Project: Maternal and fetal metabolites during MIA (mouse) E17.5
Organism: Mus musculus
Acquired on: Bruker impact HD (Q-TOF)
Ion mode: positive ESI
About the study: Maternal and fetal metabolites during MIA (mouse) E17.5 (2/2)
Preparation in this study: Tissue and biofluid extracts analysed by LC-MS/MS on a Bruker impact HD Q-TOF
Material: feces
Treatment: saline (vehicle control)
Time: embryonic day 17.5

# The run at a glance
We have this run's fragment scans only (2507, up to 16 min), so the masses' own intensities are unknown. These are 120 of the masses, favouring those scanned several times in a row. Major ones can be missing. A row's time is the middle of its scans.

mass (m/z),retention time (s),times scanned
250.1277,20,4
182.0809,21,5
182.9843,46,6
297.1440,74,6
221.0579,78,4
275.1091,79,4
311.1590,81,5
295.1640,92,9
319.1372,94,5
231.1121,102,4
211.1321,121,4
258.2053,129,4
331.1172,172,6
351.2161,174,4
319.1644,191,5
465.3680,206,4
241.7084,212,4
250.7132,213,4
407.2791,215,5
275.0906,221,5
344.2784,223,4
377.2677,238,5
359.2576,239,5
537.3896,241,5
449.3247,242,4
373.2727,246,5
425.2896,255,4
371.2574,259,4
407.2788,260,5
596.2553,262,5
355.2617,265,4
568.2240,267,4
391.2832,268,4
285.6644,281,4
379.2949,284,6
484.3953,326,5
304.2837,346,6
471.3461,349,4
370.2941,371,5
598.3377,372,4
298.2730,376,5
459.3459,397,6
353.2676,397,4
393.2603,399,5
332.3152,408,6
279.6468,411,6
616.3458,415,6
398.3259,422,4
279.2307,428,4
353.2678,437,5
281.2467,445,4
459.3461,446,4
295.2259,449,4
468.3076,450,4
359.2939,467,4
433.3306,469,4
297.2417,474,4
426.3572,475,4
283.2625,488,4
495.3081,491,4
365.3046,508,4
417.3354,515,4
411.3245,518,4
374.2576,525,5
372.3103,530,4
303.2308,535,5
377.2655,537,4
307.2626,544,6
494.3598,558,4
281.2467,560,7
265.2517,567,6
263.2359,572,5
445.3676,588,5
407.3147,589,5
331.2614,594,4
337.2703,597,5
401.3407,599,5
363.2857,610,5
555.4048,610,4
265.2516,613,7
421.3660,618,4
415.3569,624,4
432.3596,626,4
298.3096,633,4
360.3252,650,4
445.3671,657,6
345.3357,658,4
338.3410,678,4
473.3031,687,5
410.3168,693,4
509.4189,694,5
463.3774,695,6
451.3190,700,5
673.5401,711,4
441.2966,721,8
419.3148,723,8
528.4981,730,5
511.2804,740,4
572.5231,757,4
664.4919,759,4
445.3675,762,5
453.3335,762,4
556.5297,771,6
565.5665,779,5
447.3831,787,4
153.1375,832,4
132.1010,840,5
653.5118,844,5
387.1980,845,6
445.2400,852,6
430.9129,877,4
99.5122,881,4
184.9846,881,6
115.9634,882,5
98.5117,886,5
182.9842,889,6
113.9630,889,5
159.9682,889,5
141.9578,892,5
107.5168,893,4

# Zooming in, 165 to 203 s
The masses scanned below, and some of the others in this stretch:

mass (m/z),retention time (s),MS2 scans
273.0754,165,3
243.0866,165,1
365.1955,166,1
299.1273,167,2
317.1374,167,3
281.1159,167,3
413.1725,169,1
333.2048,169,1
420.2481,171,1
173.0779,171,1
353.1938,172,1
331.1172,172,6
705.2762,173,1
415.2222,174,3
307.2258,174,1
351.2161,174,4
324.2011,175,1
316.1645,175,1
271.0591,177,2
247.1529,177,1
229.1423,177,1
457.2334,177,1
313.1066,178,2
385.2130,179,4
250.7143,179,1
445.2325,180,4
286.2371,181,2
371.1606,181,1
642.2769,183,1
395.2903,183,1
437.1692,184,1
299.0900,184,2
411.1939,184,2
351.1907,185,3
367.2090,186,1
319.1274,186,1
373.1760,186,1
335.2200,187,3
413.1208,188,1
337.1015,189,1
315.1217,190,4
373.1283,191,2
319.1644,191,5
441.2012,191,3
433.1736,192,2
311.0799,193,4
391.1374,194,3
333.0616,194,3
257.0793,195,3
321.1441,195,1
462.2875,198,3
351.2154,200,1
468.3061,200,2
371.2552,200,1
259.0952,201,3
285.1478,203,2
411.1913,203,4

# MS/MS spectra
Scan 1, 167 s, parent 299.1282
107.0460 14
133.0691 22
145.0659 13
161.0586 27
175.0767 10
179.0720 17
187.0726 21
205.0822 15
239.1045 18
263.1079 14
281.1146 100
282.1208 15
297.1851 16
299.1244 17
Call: The ion is C18H19O4+.

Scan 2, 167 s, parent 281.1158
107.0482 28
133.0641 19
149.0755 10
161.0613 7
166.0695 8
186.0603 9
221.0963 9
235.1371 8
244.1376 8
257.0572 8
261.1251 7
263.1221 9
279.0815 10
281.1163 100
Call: Ion formula probably C18H17O3+. A better scan would help confirm this.

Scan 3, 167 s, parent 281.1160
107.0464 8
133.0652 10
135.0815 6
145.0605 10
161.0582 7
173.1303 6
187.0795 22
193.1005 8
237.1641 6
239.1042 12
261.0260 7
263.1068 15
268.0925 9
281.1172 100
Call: Ion formula probably C18H17O3+. A better scan would help confirm this.

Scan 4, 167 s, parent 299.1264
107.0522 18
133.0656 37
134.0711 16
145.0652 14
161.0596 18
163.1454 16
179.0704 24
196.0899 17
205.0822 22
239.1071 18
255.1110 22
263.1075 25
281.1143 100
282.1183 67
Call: Peaks explained: 179.0704 C10H11O3+, 161.0596 C10H9O2+, 145.0652 C10H9O+. Ion formula probably C18H19O4+.

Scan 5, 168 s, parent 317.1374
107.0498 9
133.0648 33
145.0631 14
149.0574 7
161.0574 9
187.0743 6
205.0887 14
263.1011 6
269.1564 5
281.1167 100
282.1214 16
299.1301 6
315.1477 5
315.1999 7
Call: Likely formula C18H20O5 ([M+H]+, ion C18H21O5+). A better scan would help confirm this. Estimated probability 0.77.

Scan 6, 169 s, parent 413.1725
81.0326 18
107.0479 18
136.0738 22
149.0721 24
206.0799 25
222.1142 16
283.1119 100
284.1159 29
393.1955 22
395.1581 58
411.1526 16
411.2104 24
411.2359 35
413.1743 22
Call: Ion formula probably C19H29N2O6S+. A better scan would help confirm this.

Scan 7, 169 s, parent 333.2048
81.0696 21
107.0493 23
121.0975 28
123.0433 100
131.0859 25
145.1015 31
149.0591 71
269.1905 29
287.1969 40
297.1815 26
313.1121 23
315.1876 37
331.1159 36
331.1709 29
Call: Fragment formulas: 149.0591 C9H9O2+, 123.0433 C7H7O2+. The ion is C20H29O4+.

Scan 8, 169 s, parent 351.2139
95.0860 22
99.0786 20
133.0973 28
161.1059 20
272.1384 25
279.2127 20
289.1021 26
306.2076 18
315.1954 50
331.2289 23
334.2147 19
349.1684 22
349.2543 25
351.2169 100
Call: Ion formula probably C20H31O5+. A better scan would help confirm this.

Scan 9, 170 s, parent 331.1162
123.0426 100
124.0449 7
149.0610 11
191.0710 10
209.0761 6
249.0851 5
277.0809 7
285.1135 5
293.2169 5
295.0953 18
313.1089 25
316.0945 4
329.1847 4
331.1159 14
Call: Likely formula C18H18O6 ([M+H]+, ion C18H19O6+). A better scan would help confirm this. Estimated probability 0.84.
Candidates for C18H18O6 [M+H]+, with the chance of each: O=C(O)CCc1ccc(O)c(-c2cc(CCC(=O)O)ccc2O)c1, p=0.25 | CC(=CC(=O)O)c1cc(C(C)=CC(=O)O)cc(C(C)=CC(=O)O)c1, p=0.05 | CC(=Cc1cc(C=C(C)C(=O)O)cc(C=C(C)C(=O)O)c1)C(=O)O, p=0.03 | something else, p=0.67

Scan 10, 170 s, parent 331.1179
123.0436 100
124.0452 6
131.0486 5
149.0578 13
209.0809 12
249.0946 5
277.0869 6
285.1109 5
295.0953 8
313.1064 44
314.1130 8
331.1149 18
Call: Tentatively 3,4-bis[(3,4-dihydroxyphenyl)methyl]oxolan-2-one, O=C1OCC(Cc2ccc(O)c(O)c2)C1Cc1ccc(O)c(O)c1 (C18H18O6, [M+H]+). Estimated probability 0.51.
Candidates for C18H18O6 [M+H]+, with the chance of each: 3,4-bis[(3,4-dihydroxyphenyl)methyl]oxolan-2-one, O=C1OCC(Cc2ccc(O)c(O)c2)C1Cc1ccc(O)c(O)c1, p=0.51 | 4,4-bis[(3,4-dihydroxyphenyl)methyl]oxolan-2-one, O=C1CC(Cc2ccc(O)c(O)c2)(Cc2ccc(O)c(O)c2)CO1, p=0.06 | something else, p=0.43

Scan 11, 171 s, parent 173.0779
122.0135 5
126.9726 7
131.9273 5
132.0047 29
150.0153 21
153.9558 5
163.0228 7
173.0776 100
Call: Ion formula probably C6H14NaO4+. Another ion of the same compound would help confirm this.

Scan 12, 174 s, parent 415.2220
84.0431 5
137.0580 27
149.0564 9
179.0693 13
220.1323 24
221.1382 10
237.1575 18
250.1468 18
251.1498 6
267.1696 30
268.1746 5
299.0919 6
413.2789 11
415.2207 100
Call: Assigned product ions: 267.1696 C14H23N2O3+, 220.1323 C13H18NO2+, 179.0693 C10H11O3+. Likely formula C23H30N2O5 ([M+H]+, ion C23H31N2O5+).

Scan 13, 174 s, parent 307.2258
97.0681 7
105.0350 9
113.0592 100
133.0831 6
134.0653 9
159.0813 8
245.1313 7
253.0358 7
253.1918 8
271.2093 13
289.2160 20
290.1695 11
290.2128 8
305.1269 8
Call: The ion is C19H31O3+. Estimated probability 0.99.
Candidates for C19H30O3 [M+H]+, with the chance of each: CC12CC(O)C3C(CCC4CC(O)CCC43C)C1CCC2=O, p=0.32 | Oxandrolone, CC12COC(=O)CC1CCC1C2CCC2(C)C1CCC2(C)O, p=0.11 | 3beta,7alpha-dihydroxy-5alpha-androstan-17-one, CC12CCC3C(C(O)CC4CC(O)CCC43C)C1CCC2=O, p=0.07 | something else, p=0.50

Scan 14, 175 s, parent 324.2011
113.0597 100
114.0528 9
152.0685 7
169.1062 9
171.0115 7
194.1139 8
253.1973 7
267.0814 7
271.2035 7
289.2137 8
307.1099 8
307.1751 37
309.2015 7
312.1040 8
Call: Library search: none. Candidate ion formulas, none certain: C14H30NO7+, score 0.43. Precursor loses NH3 to 307.1751. Fragments with one fitting formula: 113.0597 C6H9O2+.

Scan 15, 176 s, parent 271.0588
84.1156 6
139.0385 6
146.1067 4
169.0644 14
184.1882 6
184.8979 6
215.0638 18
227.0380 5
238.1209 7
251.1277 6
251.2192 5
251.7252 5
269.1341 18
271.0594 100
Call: Ion formula probably C15H11O5+. A better scan would help confirm this.

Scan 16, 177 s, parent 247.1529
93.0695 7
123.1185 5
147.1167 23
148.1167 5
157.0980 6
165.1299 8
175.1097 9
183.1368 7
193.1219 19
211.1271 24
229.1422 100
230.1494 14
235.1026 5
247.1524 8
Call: Ion formula probably C12H23O5+. A better scan would help confirm this. Estimated probability 0.77.

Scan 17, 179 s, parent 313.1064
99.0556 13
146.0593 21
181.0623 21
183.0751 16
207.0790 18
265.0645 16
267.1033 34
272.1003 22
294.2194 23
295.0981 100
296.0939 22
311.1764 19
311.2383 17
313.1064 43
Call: The ion is C18H17O5+. Some main peaks are unassigned, so the spectrum may be mixed.

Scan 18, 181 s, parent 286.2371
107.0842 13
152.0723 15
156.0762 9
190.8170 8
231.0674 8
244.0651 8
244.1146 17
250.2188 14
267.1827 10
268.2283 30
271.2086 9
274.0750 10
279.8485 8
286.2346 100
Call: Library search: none. No confident formula.

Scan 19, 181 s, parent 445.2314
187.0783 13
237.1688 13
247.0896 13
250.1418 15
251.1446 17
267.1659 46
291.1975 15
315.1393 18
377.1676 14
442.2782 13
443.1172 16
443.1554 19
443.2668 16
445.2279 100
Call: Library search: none. No confident formula. Precursor loses C5H8 to 377.1676.

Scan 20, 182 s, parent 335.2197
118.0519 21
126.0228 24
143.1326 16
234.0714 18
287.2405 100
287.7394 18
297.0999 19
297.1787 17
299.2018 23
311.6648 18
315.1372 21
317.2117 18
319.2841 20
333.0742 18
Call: Ion formula probably C20H31O4+. A better scan would help confirm this. Some main peaks are unassigned, so the spectrum may be mixed.

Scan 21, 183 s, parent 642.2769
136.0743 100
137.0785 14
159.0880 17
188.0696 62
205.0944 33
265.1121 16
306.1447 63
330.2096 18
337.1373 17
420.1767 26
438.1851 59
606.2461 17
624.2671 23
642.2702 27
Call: Ion C29H37FN9O7+; neutral C29H36FN9O7, RDBE 16; structure open.

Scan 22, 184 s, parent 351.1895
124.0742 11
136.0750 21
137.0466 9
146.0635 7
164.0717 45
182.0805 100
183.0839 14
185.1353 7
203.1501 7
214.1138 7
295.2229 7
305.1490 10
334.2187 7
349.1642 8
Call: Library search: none. No confident formula. Fragments with one fitting formula: 136.0750 C8H10NO+. Often a marker: 136.0750 (tyrosine immonium); isomers are possible.

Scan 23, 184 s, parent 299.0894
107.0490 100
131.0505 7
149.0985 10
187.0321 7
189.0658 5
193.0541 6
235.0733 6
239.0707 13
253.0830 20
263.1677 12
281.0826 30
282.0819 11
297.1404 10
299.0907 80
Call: Ion formula probably C17H15O5+. A better scan would help confirm this.

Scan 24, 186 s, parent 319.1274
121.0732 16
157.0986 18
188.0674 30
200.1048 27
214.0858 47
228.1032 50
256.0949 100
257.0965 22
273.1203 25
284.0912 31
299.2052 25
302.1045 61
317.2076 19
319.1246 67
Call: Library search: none. No confident formula. Precursor loses CH2O2 to 273.1203.

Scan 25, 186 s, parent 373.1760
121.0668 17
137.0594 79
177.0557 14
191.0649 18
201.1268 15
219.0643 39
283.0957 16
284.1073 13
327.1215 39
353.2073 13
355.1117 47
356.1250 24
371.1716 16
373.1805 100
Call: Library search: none. No confident formula.

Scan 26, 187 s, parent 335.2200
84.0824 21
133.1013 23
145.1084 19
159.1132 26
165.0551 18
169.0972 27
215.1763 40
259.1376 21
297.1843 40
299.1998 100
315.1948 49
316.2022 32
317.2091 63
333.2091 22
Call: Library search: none. No confident formula. Precursor loses H2O to 317.2091. Fragments with one fitting formula: 133.1013 C10H13+.

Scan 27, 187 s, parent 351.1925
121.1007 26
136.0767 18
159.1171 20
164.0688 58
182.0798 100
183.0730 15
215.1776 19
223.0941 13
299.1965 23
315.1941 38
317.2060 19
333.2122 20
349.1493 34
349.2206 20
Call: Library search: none. No confident formula. Fragments with one fitting formula: 121.1007 C9H13+.

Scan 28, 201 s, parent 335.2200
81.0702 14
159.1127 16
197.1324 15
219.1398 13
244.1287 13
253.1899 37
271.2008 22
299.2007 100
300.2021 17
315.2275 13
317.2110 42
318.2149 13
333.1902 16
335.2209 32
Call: Assigned product ions: 317.2110 C20H29O3+, 299.2007 C20H27O2+, 81.0702 C6H9+. Ion formula probably C20H31O4+.

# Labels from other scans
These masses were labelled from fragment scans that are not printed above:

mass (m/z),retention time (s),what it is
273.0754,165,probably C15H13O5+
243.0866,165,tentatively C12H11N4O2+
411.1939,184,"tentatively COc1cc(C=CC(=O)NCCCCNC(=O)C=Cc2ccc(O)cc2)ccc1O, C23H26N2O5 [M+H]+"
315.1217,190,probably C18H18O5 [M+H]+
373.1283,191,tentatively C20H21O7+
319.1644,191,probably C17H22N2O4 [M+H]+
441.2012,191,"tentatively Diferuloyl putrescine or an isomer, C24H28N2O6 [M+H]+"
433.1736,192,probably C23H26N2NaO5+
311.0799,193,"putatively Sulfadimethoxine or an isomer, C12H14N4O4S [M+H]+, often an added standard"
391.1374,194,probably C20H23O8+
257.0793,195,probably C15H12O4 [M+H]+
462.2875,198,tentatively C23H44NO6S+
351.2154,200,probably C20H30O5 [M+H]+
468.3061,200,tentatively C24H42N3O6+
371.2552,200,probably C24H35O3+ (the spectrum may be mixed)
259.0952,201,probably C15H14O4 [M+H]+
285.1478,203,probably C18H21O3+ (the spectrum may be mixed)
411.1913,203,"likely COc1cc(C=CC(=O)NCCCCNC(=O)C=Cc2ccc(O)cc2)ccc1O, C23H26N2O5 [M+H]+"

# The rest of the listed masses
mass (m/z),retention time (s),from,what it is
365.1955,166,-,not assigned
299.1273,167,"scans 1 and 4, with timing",probably [M+H-H2O]+ of the molecule that gives 317.1374 (C18H20O5)
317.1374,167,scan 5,probably C18H20O5 [M+H]+
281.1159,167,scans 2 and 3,tentatively C18H17O3+
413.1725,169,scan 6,tentatively C19H29N2O6S+
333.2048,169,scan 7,probably C20H29O4+
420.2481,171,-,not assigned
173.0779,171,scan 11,tentatively C6H14NaO4+
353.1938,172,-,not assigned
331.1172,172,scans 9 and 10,"tentatively 3,4-bis[(3,4-dihydroxyphenyl)methyl]oxolan-2-one, C18H18O6 [M+H]+"
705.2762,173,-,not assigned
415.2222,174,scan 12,probably C23H30N2O5 [M+H]+
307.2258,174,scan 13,C19H31O3+
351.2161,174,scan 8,tentatively C20H31O5+
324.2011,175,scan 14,not assigned
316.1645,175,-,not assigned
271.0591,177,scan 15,tentatively C15H11O5+
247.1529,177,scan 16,tentatively C12H23O5+
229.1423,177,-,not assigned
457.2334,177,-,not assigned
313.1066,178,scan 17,probably C18H17O5+ (the spectrum may be mixed)
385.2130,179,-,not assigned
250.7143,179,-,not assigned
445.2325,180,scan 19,not assigned
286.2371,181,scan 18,not assigned
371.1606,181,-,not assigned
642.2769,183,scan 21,C29H37FN9O7+
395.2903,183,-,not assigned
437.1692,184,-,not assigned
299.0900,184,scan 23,tentatively C17H15O5+
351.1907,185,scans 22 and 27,not assigned
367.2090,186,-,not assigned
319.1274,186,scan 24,not assigned
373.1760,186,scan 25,not assigned
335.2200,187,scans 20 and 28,tentatively C20H31O4+ (the spectrum may be mixed)
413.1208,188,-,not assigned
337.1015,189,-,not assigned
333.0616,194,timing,"probably [M+Na]+ of the molecule that gives 311.0799 (putatively Sulfadimethoxine or an isomer), often an added standard"
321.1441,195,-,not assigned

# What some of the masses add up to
- At 167 s, 2 masses probably come from one molecule, C18H20O5: 317.1374 [M+H]+ and 299.1273 [M+H-H2O]+.
- At 193 s, 2 masses probably come from one molecule, putatively Sulfadimethoxine or an isomer (C12H14N4O4S), often an added standard: 311.0799 [M+H]+ and 333.0616 [M+Na]+.